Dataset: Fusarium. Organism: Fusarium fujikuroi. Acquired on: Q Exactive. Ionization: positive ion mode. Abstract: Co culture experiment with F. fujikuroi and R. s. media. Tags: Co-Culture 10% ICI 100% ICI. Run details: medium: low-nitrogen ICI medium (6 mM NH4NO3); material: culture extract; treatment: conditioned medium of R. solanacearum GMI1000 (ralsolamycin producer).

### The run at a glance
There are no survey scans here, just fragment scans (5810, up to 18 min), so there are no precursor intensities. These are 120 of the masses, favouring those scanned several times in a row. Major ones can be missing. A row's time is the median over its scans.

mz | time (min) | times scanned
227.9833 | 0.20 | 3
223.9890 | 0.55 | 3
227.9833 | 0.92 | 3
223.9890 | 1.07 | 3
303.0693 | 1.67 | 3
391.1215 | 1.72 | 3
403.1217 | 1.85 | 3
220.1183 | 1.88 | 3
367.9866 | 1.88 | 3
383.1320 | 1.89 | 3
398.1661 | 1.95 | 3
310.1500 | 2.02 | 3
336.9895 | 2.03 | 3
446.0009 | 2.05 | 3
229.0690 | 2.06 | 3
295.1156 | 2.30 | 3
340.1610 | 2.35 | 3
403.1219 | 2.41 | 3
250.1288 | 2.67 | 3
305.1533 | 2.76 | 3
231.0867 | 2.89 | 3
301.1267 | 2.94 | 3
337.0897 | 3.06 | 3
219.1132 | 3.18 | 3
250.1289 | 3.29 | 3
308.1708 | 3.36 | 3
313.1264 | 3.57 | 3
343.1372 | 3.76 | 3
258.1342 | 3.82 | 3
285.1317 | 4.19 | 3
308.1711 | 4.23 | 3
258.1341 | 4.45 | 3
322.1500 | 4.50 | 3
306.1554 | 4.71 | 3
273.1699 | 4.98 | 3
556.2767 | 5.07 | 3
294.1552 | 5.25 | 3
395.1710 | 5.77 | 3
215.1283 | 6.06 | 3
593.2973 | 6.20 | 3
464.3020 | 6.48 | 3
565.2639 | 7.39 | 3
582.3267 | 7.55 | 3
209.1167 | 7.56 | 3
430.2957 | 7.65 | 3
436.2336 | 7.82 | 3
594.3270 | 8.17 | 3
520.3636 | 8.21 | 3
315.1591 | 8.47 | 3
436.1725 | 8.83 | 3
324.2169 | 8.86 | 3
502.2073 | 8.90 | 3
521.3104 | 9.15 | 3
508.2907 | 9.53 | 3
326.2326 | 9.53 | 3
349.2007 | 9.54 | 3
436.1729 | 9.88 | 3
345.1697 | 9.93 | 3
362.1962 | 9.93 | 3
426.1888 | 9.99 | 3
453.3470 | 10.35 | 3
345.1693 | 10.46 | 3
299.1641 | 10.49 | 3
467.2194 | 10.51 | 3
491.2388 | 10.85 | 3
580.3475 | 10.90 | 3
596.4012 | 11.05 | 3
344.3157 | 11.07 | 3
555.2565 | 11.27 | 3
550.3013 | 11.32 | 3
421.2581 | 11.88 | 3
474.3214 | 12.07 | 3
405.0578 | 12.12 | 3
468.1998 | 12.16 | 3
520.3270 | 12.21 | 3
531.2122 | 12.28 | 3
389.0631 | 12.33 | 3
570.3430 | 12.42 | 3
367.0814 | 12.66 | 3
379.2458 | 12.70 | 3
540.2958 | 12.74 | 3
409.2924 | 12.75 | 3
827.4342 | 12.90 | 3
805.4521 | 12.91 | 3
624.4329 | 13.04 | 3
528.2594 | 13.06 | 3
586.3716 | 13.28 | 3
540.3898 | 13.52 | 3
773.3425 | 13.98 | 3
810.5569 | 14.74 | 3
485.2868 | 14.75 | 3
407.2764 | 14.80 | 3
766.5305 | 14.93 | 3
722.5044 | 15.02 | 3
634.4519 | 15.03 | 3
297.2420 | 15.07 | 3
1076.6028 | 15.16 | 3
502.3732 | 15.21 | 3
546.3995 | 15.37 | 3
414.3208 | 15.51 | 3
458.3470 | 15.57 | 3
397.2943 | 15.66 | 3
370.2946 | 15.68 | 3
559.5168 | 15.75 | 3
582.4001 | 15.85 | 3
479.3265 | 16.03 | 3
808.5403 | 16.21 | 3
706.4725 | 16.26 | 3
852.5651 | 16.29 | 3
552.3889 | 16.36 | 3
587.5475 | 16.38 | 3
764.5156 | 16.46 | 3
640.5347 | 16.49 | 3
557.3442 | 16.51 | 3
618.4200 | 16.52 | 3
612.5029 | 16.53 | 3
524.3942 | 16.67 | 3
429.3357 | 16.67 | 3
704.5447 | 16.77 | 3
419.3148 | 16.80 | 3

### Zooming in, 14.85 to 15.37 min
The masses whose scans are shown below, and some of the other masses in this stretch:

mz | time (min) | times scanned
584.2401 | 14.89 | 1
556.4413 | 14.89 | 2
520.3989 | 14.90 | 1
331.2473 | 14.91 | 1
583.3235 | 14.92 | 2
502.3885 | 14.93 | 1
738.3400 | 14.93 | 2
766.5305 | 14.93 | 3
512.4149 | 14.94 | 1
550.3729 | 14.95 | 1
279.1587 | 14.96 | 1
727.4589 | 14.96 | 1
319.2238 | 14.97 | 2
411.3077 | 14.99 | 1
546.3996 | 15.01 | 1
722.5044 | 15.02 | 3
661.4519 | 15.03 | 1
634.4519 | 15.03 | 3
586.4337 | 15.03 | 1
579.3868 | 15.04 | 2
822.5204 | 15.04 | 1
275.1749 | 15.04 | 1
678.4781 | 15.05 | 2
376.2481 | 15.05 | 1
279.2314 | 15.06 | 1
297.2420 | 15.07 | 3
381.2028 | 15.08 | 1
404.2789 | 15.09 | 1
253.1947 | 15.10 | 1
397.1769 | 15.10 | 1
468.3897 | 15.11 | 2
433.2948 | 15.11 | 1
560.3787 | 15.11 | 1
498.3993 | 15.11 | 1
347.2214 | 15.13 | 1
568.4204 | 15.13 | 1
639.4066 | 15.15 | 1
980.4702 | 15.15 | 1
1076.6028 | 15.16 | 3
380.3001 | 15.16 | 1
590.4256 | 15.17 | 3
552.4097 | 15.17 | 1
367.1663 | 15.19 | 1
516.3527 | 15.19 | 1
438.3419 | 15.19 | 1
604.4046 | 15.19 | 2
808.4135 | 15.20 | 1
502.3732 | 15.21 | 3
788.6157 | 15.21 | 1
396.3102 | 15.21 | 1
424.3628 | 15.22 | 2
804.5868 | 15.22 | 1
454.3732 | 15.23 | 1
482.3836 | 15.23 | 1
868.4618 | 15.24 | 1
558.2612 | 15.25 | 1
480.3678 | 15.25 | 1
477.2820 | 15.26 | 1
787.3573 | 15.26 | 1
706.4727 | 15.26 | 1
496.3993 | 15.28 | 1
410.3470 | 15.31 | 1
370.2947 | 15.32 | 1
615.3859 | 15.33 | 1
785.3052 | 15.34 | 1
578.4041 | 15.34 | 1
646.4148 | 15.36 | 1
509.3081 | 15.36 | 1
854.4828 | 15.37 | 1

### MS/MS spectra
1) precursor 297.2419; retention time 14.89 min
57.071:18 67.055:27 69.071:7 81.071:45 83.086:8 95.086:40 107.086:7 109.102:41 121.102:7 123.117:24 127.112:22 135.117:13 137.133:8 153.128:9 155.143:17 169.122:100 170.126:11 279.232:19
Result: The ion is C18H33O3+.
Peaks:
- 57.071 = C4H9+
- 67.055 = C5H7+
- 69.071 = C5H9+
- 81.071 = C6H9+
- 83.086 = C6H11+
- 95.086 = C7H11+
- 107.086 = C8H11+
- 109.102 = C8H13+
- 121.102 = C9H13+
- 123.117 = C9H15+
- 127.112 = C8H15O+
- 135.117 = C10H15+
- 137.133 = C10H17+
- 153.128 = C10H17O+
- 155.143 = C10H19O+
- 169.122 = C10H17O2+
- 279.232 = C18H31O2+ loss of H2O

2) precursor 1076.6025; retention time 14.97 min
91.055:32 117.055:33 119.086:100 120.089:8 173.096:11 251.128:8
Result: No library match. Formula: undetermined. Fragments with one fitting formula: 119.086 C9H11+, 117.055 C5H9O3+, 91.055 C7H7+. Commonly read as 91.055 (benzyl or tropylium), though other structures fit.

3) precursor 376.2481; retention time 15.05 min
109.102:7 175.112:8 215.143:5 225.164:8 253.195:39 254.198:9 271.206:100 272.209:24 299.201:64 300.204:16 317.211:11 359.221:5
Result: The ion is C22H34NO4+. Class: Prenol lipids.
Peaks:
- 109.102 = C8H13+
- 175.112 = C12H15O+
- 215.143 = C15H19O+
- 225.164 = C17H21+
- 253.195 = C19H25+
- 271.206 = C19H27O+
- 299.201 = C20H27O2+ loss of C2H7NO2
- 317.211 = C20H29O3+ loss of C2H5NO
- 359.221 = C22H31O4+ loss of NH3

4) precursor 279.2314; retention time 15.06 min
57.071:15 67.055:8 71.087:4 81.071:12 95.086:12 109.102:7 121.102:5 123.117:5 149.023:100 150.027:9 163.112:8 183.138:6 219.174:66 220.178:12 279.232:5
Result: The ion is C18H31O2+. Much of the strong signal is not assigned to this ion.

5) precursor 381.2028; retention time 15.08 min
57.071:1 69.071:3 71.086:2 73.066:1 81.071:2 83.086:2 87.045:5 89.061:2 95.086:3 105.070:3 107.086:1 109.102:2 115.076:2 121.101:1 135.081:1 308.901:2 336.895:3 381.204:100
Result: C22H30NaO4+; most likely C22H30O4 as [M+Na]+. No structure assigned.
Structure candidates for C22H30O4 [M+Na]+, most likely first:
- Canrenoic acid, CC12CCC(=O)C=C1C=CC1C2CCC2(C)C1CCC2(O)CCC(=O)O (11%)
- delta(9)-Tetrahydrocannabinolic acid, CCCCCc1cc2c(c(O)c1C(=O)O)C1C=C(C)CCC1C(C)(C)O2 (4%)
- other (85%)
Peaks:
- 57.071 = C4H9+
- 69.071 = C5H9+
- 71.086 = C5H11+
- 73.066 = C4H9O+
- 81.071 = C6H9+
- 83.086 = C6H11+
- 87.045 = C4H7O2+
- 95.086 = C7H11+
- 105.070 = C8H9+
- 107.086 = C8H11+
- 109.102 = C8H13+
- 115.076 = C6H11O2+
- 121.101 = C9H13+
- 381.204 = C22H30NaO4+ (precursor)

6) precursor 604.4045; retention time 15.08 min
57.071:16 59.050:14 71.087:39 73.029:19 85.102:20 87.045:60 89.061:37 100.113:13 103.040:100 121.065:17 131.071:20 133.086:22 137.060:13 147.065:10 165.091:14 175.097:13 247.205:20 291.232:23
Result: The ion is C31H58NO10+. Class: Phenol ethers.
Peaks:
- 57.071 = C4H9+
- 59.050 = C3H7O+
- 71.087 = C5H11+
- 73.029 = C3H5O2+
- 85.102 = C6H13+
- 87.045 = C4H7O2+
- 89.061 = C4H9O2+
- 103.040 = C4H7O3+
- 131.071 = C6H11O3+
- 133.086 = C6H13O3+
- 137.060 = C8H9O2+
- 147.065 = C6H11O4+
- 165.091 = C10H13O2+
- 175.097 = C8H15O4+
- 247.205 = C17H27O+
- 291.232 = C19H31O2+

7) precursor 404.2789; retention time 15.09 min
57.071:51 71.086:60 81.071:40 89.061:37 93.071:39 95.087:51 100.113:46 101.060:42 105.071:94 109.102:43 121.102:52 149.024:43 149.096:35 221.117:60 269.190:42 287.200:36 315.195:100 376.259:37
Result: The ion is C24H38NO4+.
Peaks:
- 57.071 = C4H9+
- 71.086 = C5H11+
- 81.071 = C6H9+
- 93.071 = C7H9+
- 95.087 = C7H11+
- 101.060 = C5H9O2+
- 105.071 = C8H9+
- 109.102 = C8H13+
- 121.102 = C9H13+
- 149.024 = C8H5O3+
- 149.096 = C10H13O+
- 221.117 = C13H17O3+
- 269.190 = C19H25O+
- 287.200 = C19H27O2+
- 315.195 = C20H27O3+ loss of C4H11NO

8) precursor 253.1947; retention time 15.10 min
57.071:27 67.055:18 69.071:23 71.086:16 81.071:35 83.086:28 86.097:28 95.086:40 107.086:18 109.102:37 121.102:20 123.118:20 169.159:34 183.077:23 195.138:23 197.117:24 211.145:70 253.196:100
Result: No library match. Formula: undetermined. Fragments with one fitting formula: 123.118 C9H15+, 121.102 C9H13+, 109.102 C8H13+, 107.086 C8H11+, 95.086 C7H11+, 83.086 C6H11+, 81.071 C6H9+, 71.086 C5H11+, 69.071 C5H9+, 67.055 C5H7+.

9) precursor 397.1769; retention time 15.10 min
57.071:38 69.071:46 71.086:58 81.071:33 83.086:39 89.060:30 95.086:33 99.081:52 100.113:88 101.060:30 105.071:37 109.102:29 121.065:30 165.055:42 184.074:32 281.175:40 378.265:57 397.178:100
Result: Appears at about the same time as scan 5, and the two masses fit one molecule, C22H30O4, as [M+Na]+ there and [M+K]+ here. Going by this scan only: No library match. Formula: undetermined. Fragments with one fitting formula: 109.102 C8H13+, 105.071 C8H9+, 101.060 C5H9O2+, 100.113 C6H14N+, 99.081 C6H11O+, 95.086 C7H11+, 89.060 C4H9O2+, 83.086 C6H11+, 81.071 C6H9+, 71.086 C5H11+, 69.071 C5H9+. Commonly read as 89.060 (polyethylene glycol unit), though other structures fit.

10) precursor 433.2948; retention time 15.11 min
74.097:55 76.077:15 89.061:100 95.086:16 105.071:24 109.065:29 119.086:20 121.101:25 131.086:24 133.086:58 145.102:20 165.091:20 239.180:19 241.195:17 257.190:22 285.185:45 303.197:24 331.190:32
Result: Ion formula probably C26H41O5+.
Structure candidates for C26H40O5 [M+H]+, most likely first:
- C=CC1CCC2C3CC=C4CC(OC5OCC(O)C(O)C5O)CCC4(C)C3CCC12C (14%)
- CCCCCCOCC12CC3C(CCC3(C)O)C3(C=O)CC1C=C(C(C)C)C32C(=O)O (6%)
- CCCCCCOCC12CC3C(C)C(O)CC3C3(C=O)CC1C=C(C(C)C)C32C(=O)O (5%)
- other (75%)
Peaks:
- 95.086 = C7H11+
- 105.071 = C8H9+
- 109.065 = C7H9O+
- 119.086 = C9H11+
- 121.101 = C9H13+
- 131.086 = C10H11+
- 145.102 = C11H13+
- 165.091 = C10H13O2+
- 239.180 = C18H23+
- 241.195 = C18H25+
- 257.190 = C18H25O+
- 285.185 = C19H25O2+
- 303.197 = C19H27O3+
- 331.190 = C20H27O4+

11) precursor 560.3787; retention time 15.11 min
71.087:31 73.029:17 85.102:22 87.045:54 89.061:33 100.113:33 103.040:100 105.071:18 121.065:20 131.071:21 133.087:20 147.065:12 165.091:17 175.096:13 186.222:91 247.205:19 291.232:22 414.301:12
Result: The ion is C29H54NO9+.
Peaks:
- 71.087 = C5H11+
- 73.029 = C3H5O2+
- 85.102 = C6H13+
- 87.045 = C4H7O2+
- 89.061 = C4H9O2+
- 103.040 = C4H7O3+
- 105.071 = C8H9+
- 131.071 = C6H11O3+
- 133.087 = C6H13O3+
- 147.065 = C6H11O4+
- 165.091 = C10H13O2+
- 175.096 = C8H15O4+
- 186.222 = C12H28N+
- 247.205 = C17H27O+
- 291.232 = C19H31O2+
- 414.301 = C26H40NO3+

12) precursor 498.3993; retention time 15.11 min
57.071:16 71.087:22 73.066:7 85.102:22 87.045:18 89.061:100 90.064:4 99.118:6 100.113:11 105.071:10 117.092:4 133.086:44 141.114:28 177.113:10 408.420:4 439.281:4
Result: C25H56NO8+; most likely C25H52O8 as [M+NH4]+. No structure assigned. Class: Organooxygen compounds.
Structure candidates for C25H52O8 [M+NH4]+, most likely first:
- CCCCCCCCCCCOCCOCCOCCOCCOCCOCCOCCO (47%)
- other (53%)
Peaks:
- 57.071 = C4H9+
- 71.087 = C5H11+
- 73.066 = C4H9O+
- 85.102 = C6H13+
- 87.045 = C4H7O2+
- 89.061 = C4H9O2+
- 99.118 = C7H15+
- 105.071 = C8H9+
- 117.092 = C6H13O2+
- 133.086 = C6H13O3+
- 177.113 = C8H17O4+

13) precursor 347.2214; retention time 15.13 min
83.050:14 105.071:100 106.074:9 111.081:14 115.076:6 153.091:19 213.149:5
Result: C21H31O4+; most likely C21H30O4 as [M+H]+. No structure assigned.
Peaks:
- 83.050 = C5H7O+
- 105.071 = C8H9+
- 111.081 = C7H11O+
- 115.076 = C6H11O2+
- 153.091 = C9H13O2+
- 213.149 = C12H21O3+

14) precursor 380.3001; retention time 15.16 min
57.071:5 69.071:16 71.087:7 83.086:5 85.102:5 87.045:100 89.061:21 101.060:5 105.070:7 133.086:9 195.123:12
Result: Ion formula probably C19H42NO6+.
Peaks:
- 69.071 = C5H9+
- 71.087 = C5H11+
- 83.086 = C6H11+
- 85.102 = C6H13+
- 87.045 = C4H7O2+
- 89.061 = C4H9O2+
- 101.060 = C5H9O2+
- 105.070 = C8H9+
- 133.086 = C6H13O3+
- 195.123 = C8H19O5+

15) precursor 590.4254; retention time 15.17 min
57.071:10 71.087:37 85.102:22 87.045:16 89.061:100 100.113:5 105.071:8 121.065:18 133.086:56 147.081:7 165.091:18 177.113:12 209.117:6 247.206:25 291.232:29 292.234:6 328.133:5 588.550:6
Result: The ion is C31H60NO9+. Class: Phenol ethers.
Peaks:
- 57.071 = C4H9+
- 71.087 = C5H11+
- 85.102 = C6H13+
- 87.045 = C4H7O2+
- 105.071 = C8H9+
- 147.081 = C10H11O+
- 165.091 = C10H13O2+
- 209.117 = C12H17O3+
- 247.206 = C17H27O+
- 291.232 = C19H31O2+

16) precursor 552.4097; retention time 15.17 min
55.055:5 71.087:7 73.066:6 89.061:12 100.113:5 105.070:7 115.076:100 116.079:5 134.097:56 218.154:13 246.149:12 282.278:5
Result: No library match. Formula: undetermined. Fragments with one fitting formula: 134.097 C9H12N+, 115.076 C6H11O2+, 105.070 C8H9+, 100.113 C6H14N+, 89.061 C4H9O2+, 73.066 C4H9O+, 71.087 C5H11+.

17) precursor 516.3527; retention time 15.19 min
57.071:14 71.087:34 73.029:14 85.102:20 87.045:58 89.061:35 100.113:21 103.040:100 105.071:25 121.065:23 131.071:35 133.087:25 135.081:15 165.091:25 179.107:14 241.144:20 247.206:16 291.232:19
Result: The ion is C27H50NO8+.
Peaks:
- 57.071 = C4H9+
- 71.087 = C5H11+
- 73.029 = C3H5O2+
- 85.102 = C6H13+
- 87.045 = C4H7O2+
- 103.040 = C4H7O3+
- 105.071 = C8H9+
- 131.071 = C6H11O3+
- 165.091 = C10H13O2+
- 179.107 = C11H15O2+
- 241.144 = C13H21O4+
- 247.206 = C17H27O+
- 291.232 = C19H31O2+

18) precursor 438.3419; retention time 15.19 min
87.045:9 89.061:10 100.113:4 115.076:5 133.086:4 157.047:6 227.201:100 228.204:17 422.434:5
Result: C22H48NO7+; most likely C22H44O7 as [M+NH4]+. No structure assigned.
Structure candidates for C22H44O7 [M+NH4]+, most likely first:
- CCCCCCCCCCCC(=O)OCCOCCOCCOCCOCCO (51%)
- other (49%)
Peaks:
- 87.045 = C4H7O2+
- 89.061 = C4H9O2+
- 115.076 = C6H11O2+
- 133.086 = C6H13O3+
- 227.201 = C14H27O2+

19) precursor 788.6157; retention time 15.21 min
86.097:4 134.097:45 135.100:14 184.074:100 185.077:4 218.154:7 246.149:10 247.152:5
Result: Fragments are those of a phosphatidylcholine. Mass fits PC 36:1, C44H86NO8P, as [M+H]+.
Peaks:
- 86.097 = C5H12N+
- 134.097 = C9H12N+
- 184.074 = C5H15NO4P+
- 218.154 = C14H20NO+
- 246.149 = C15H20NO2+

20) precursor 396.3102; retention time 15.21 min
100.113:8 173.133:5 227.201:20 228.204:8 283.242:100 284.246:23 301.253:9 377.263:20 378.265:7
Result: C23H42NO4+; most likely C23H38O4 as [M+NH4]+. No structure assigned. Class: Steroids and steroid derivatives.
Peaks:
- 173.133 = C13H17+
- 227.201 = C14H27O2+
- 283.242 = C21H31+
- 301.253 = C21H33O+

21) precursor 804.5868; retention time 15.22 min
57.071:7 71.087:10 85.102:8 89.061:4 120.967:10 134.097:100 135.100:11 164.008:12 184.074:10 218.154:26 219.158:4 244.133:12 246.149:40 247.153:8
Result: Likely the lipid PE O-40:4 (C45H84NO7P, [M+Na]+). This ion alone may not settle the call.
Peaks:
- 57.071 = C4H9+
- 71.087 = C5H11+
- 85.102 = C6H13+
- 134.097 = C9H12N+
- 164.008 = C2H8NNaO4P+
- 218.154 = C14H20NO+
- 244.133 = C15H18NO2+
- 246.149 = C15H20NO2+

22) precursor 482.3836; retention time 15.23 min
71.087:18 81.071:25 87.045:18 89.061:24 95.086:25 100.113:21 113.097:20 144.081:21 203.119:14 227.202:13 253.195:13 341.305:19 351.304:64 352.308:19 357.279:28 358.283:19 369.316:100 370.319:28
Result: The ion is C28H52NO5+. Class: Steroids and steroid derivatives.
Peaks:
- 71.087 = C5H11+
- 81.071 = C6H9+
- 87.045 = C4H7O2+
- 95.086 = C7H11+
- 113.097 = C7H13O+
- 227.202 = C14H27O2+
- 253.195 = C19H25+
- 341.305 = C21H41O3+
- 351.304 = C26H39+
- 369.316 = C26H41O+

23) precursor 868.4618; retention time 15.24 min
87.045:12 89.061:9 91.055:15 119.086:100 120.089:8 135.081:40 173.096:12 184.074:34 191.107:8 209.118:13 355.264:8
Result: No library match. Formula: undetermined. Fragments with one fitting formula: 119.086 C9H11+, 91.055 C7H7+, 89.061 C4H9O2+, 87.045 C4H7O2+.

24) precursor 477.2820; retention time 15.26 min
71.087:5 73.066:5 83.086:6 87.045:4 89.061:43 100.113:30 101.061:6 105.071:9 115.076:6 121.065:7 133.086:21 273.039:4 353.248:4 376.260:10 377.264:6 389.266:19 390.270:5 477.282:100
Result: Ion formula probably C25H42NaO7+.
Peaks:
- 71.087 = C5H11+
- 83.086 = C6H11+
- 87.045 = C4H7O2+
- 101.061 = C5H9O2+
- 105.071 = C8H9+
- 115.076 = C6H11O2+
- 389.266 = C22H38NaO4+ loss of C3H4O3
- 477.282 = C25H42NaO7+ (precursor)

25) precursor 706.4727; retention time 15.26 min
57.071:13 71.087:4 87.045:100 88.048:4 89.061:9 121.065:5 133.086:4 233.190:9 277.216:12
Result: C36H68NO12+; most likely C36H64O12 as [M+NH4]+. No structure assigned.
Structure candidates for C36H64O12 [M+NH4]+, most likely first:
- CCCCCCCCc1ccc(OCCOCCOCCOCCOCCOCCOCCOCCOCCOCCOC(C)=O)cc1 (45%)
- CCCCCCCCc1ccc(OCCOCCOCCOCCOCCOCCOCCOCCOCCOCCC(=O)OC)cc1 (7%)
- other (48%)
Peaks:
- 57.071 = C4H9+
- 71.087 = C5H11+
- 87.045 = C4H7O2+
- 89.061 = C4H9O2+
- 133.086 = C6H13O3+
- 233.190 = C16H25O+
- 277.216 = C18H29O2+

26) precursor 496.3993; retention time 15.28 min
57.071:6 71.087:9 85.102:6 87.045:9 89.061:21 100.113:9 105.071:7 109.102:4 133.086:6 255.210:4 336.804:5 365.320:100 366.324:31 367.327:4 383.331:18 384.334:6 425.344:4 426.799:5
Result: C29H54NO5+; most likely C29H50O5 as [M+NH4]+. No structure assigned. Class: Steroids and steroid derivatives.
Peaks:
- 57.071 = C4H9+
- 71.087 = C5H11+
- 85.102 = C6H13+
- 87.045 = C4H7O2+
- 105.071 = C8H9+
- 109.102 = C8H13+
- 255.210 = C19H27+
- 365.320 = C27H41+
- 383.331 = C27H43O+
- 425.344 = C29H45O2+

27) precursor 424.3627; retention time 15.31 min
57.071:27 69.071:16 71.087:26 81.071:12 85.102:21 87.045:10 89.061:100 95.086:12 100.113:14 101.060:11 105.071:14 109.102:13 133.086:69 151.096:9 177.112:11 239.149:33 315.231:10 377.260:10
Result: Tentatively Laureth-5, CCCCCCCCCCCCOCCOCCOCCOCCOCCO or a related isomer (C22H46O6, [M+NH4]+).
Peaks:
- 57.071 = C4H9+
- 69.071 = C5H9+
- 71.087 = C5H11+
- 81.071 = C6H9+
- 85.102 = C6H13+
- 87.045 = C4H7O2+
- 95.086 = C7H11+
- 101.060 = C5H9O2+
- 105.071 = C8H9+
- 109.102 = C8H13+
- 151.096 = C6H15O4+
- 239.149 = C10H23O6+

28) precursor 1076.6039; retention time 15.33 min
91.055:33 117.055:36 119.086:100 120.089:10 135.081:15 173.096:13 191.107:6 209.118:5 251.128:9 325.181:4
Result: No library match. Formula: undetermined. Fragments with one fitting formula: 119.086 C9H11+, 117.055 C5H9O3+, 91.055 C7H7+. Commonly read as 91.055 (benzyl or tropylium), though other structures fit.

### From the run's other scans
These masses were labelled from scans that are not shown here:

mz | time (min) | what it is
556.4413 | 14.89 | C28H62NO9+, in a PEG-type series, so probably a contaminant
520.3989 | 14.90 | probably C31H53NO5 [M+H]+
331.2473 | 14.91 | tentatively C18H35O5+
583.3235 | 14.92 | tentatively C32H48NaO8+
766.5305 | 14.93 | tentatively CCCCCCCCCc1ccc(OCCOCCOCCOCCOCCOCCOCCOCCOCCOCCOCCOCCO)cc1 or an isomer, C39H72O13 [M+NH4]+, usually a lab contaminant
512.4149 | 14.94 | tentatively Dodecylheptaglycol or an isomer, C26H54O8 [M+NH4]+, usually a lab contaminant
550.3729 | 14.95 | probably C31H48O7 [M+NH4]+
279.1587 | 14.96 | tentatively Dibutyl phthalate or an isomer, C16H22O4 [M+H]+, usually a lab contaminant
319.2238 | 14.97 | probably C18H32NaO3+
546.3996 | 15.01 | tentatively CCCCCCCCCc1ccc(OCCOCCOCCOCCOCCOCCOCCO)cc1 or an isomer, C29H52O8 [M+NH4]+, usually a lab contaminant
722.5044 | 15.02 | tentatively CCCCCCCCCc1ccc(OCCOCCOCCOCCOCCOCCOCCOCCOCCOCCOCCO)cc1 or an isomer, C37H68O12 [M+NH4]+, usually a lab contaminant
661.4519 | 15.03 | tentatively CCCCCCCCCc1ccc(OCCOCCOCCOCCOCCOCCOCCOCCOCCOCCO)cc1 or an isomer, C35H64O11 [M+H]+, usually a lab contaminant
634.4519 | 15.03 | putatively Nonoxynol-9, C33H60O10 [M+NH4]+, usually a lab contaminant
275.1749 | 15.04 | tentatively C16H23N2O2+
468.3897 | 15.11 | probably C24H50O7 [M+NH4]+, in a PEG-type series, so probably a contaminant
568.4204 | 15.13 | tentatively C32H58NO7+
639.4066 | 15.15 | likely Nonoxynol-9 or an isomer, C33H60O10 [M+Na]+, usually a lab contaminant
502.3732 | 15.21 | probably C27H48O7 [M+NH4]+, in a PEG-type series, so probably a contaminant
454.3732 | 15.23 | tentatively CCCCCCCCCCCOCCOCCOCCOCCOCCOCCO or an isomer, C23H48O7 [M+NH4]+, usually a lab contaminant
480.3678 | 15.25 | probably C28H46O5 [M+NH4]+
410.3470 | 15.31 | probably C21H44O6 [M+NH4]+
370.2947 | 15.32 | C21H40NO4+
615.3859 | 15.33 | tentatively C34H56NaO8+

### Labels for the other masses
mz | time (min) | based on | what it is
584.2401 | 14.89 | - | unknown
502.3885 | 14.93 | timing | probably [M+H-H2O]+ of the molecule that gives 520.3989 (C31H53NO5)
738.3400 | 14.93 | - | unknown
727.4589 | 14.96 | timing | probably [M+Na]+ of the molecule that gives 722.5044 (C37H68O12), usually a lab contaminant
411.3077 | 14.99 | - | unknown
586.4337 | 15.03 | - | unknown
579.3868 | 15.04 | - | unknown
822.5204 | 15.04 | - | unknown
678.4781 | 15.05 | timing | probably [M+NH4]+ of the molecule that gives 661.4519 (C35H64O11), usually a lab contaminant
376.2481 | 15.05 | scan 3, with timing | probably [M+NH4]+ of the molecule that gives 381.2028 (C22H30O4)
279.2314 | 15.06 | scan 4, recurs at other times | probably C18H31O2+ (the spectrum may be mixed) (perhaps background, or a peak's tail)
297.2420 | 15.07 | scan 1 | C18H33O3+
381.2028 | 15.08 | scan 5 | probably C22H30O4 [M+Na]+
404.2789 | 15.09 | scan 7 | C24H38NO4+
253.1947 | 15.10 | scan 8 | unknown
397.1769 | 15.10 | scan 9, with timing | probably [M+K]+ of the molecule that gives 381.2028 (C22H30O4)
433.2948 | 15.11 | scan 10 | tentatively C26H41O5+
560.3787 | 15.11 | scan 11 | C29H54NO9+
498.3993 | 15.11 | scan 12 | probably C25H52O8 [M+NH4]+
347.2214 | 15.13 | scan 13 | probably C21H30O4 [M+H]+
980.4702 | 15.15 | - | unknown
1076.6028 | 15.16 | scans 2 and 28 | unknown
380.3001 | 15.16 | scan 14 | tentatively C19H42NO6+
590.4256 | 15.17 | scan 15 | C31H60NO9+, in a PEG-type series, so probably a contaminant
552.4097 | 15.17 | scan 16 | unknown
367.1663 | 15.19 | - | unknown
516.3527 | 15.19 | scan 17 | C27H50NO8+
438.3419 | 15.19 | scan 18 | probably C22H44O7 [M+NH4]+
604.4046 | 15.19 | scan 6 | C31H58NO10+
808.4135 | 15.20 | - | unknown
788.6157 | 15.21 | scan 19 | PC 36:1, C44H86NO8P [M+H]+
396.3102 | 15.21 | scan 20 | probably C23H38O4 [M+NH4]+
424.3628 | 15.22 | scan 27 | tentatively Laureth-5 or an isomer, C22H46O6 [M+NH4]+, usually a lab contaminant
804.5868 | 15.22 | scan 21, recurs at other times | likely PE O-40:4, C45H84NO7P [M+Na]+ (perhaps background, or a peak's tail)
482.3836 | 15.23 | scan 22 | C28H52NO5+
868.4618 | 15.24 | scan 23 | unknown
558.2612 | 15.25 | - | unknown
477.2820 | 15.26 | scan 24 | tentatively C25H42NaO7+
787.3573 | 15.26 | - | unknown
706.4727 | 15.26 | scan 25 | probably C36H64O12 [M+NH4]+
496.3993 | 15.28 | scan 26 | probably C29H50O5 [M+NH4]+
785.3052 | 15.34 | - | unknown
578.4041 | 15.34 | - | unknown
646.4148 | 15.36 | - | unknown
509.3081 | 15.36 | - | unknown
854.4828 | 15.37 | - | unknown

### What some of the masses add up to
- At 14.90 min, 2 masses probably come from one molecule, C31H53NO5: 520.3989 [M+H]+ and 502.3885 [M+H-H2O]+.
- At 15.02 min, 2 masses probably come from one molecule, tentatively CCCCCCCCCc1ccc(OCCOCCOCCOCCOCCOCCOCCOCCOCCOCCOCCO)cc1 or an isomer (C37H68O12), usually a lab contaminant: 722.5044 [M+NH4]+ and 727.4589 [M+Na]+.
- At 15.03 min, 2 masses probably come from one molecule, tentatively CCCCCCCCCc1ccc(OCCOCCOCCOCCOCCOCCOCCOCCOCCOCCO)cc1 or an isomer (C35H64O11), usually a lab contaminant: 661.4519 [M+H]+ and 678.4781 [M+NH4]+.
- At 15.08 min, 3 masses probably come from one molecule, C22H30O4: 381.2028 [M+Na]+, 376.2481 [M+NH4]+ and 397.1769 [M+K]+.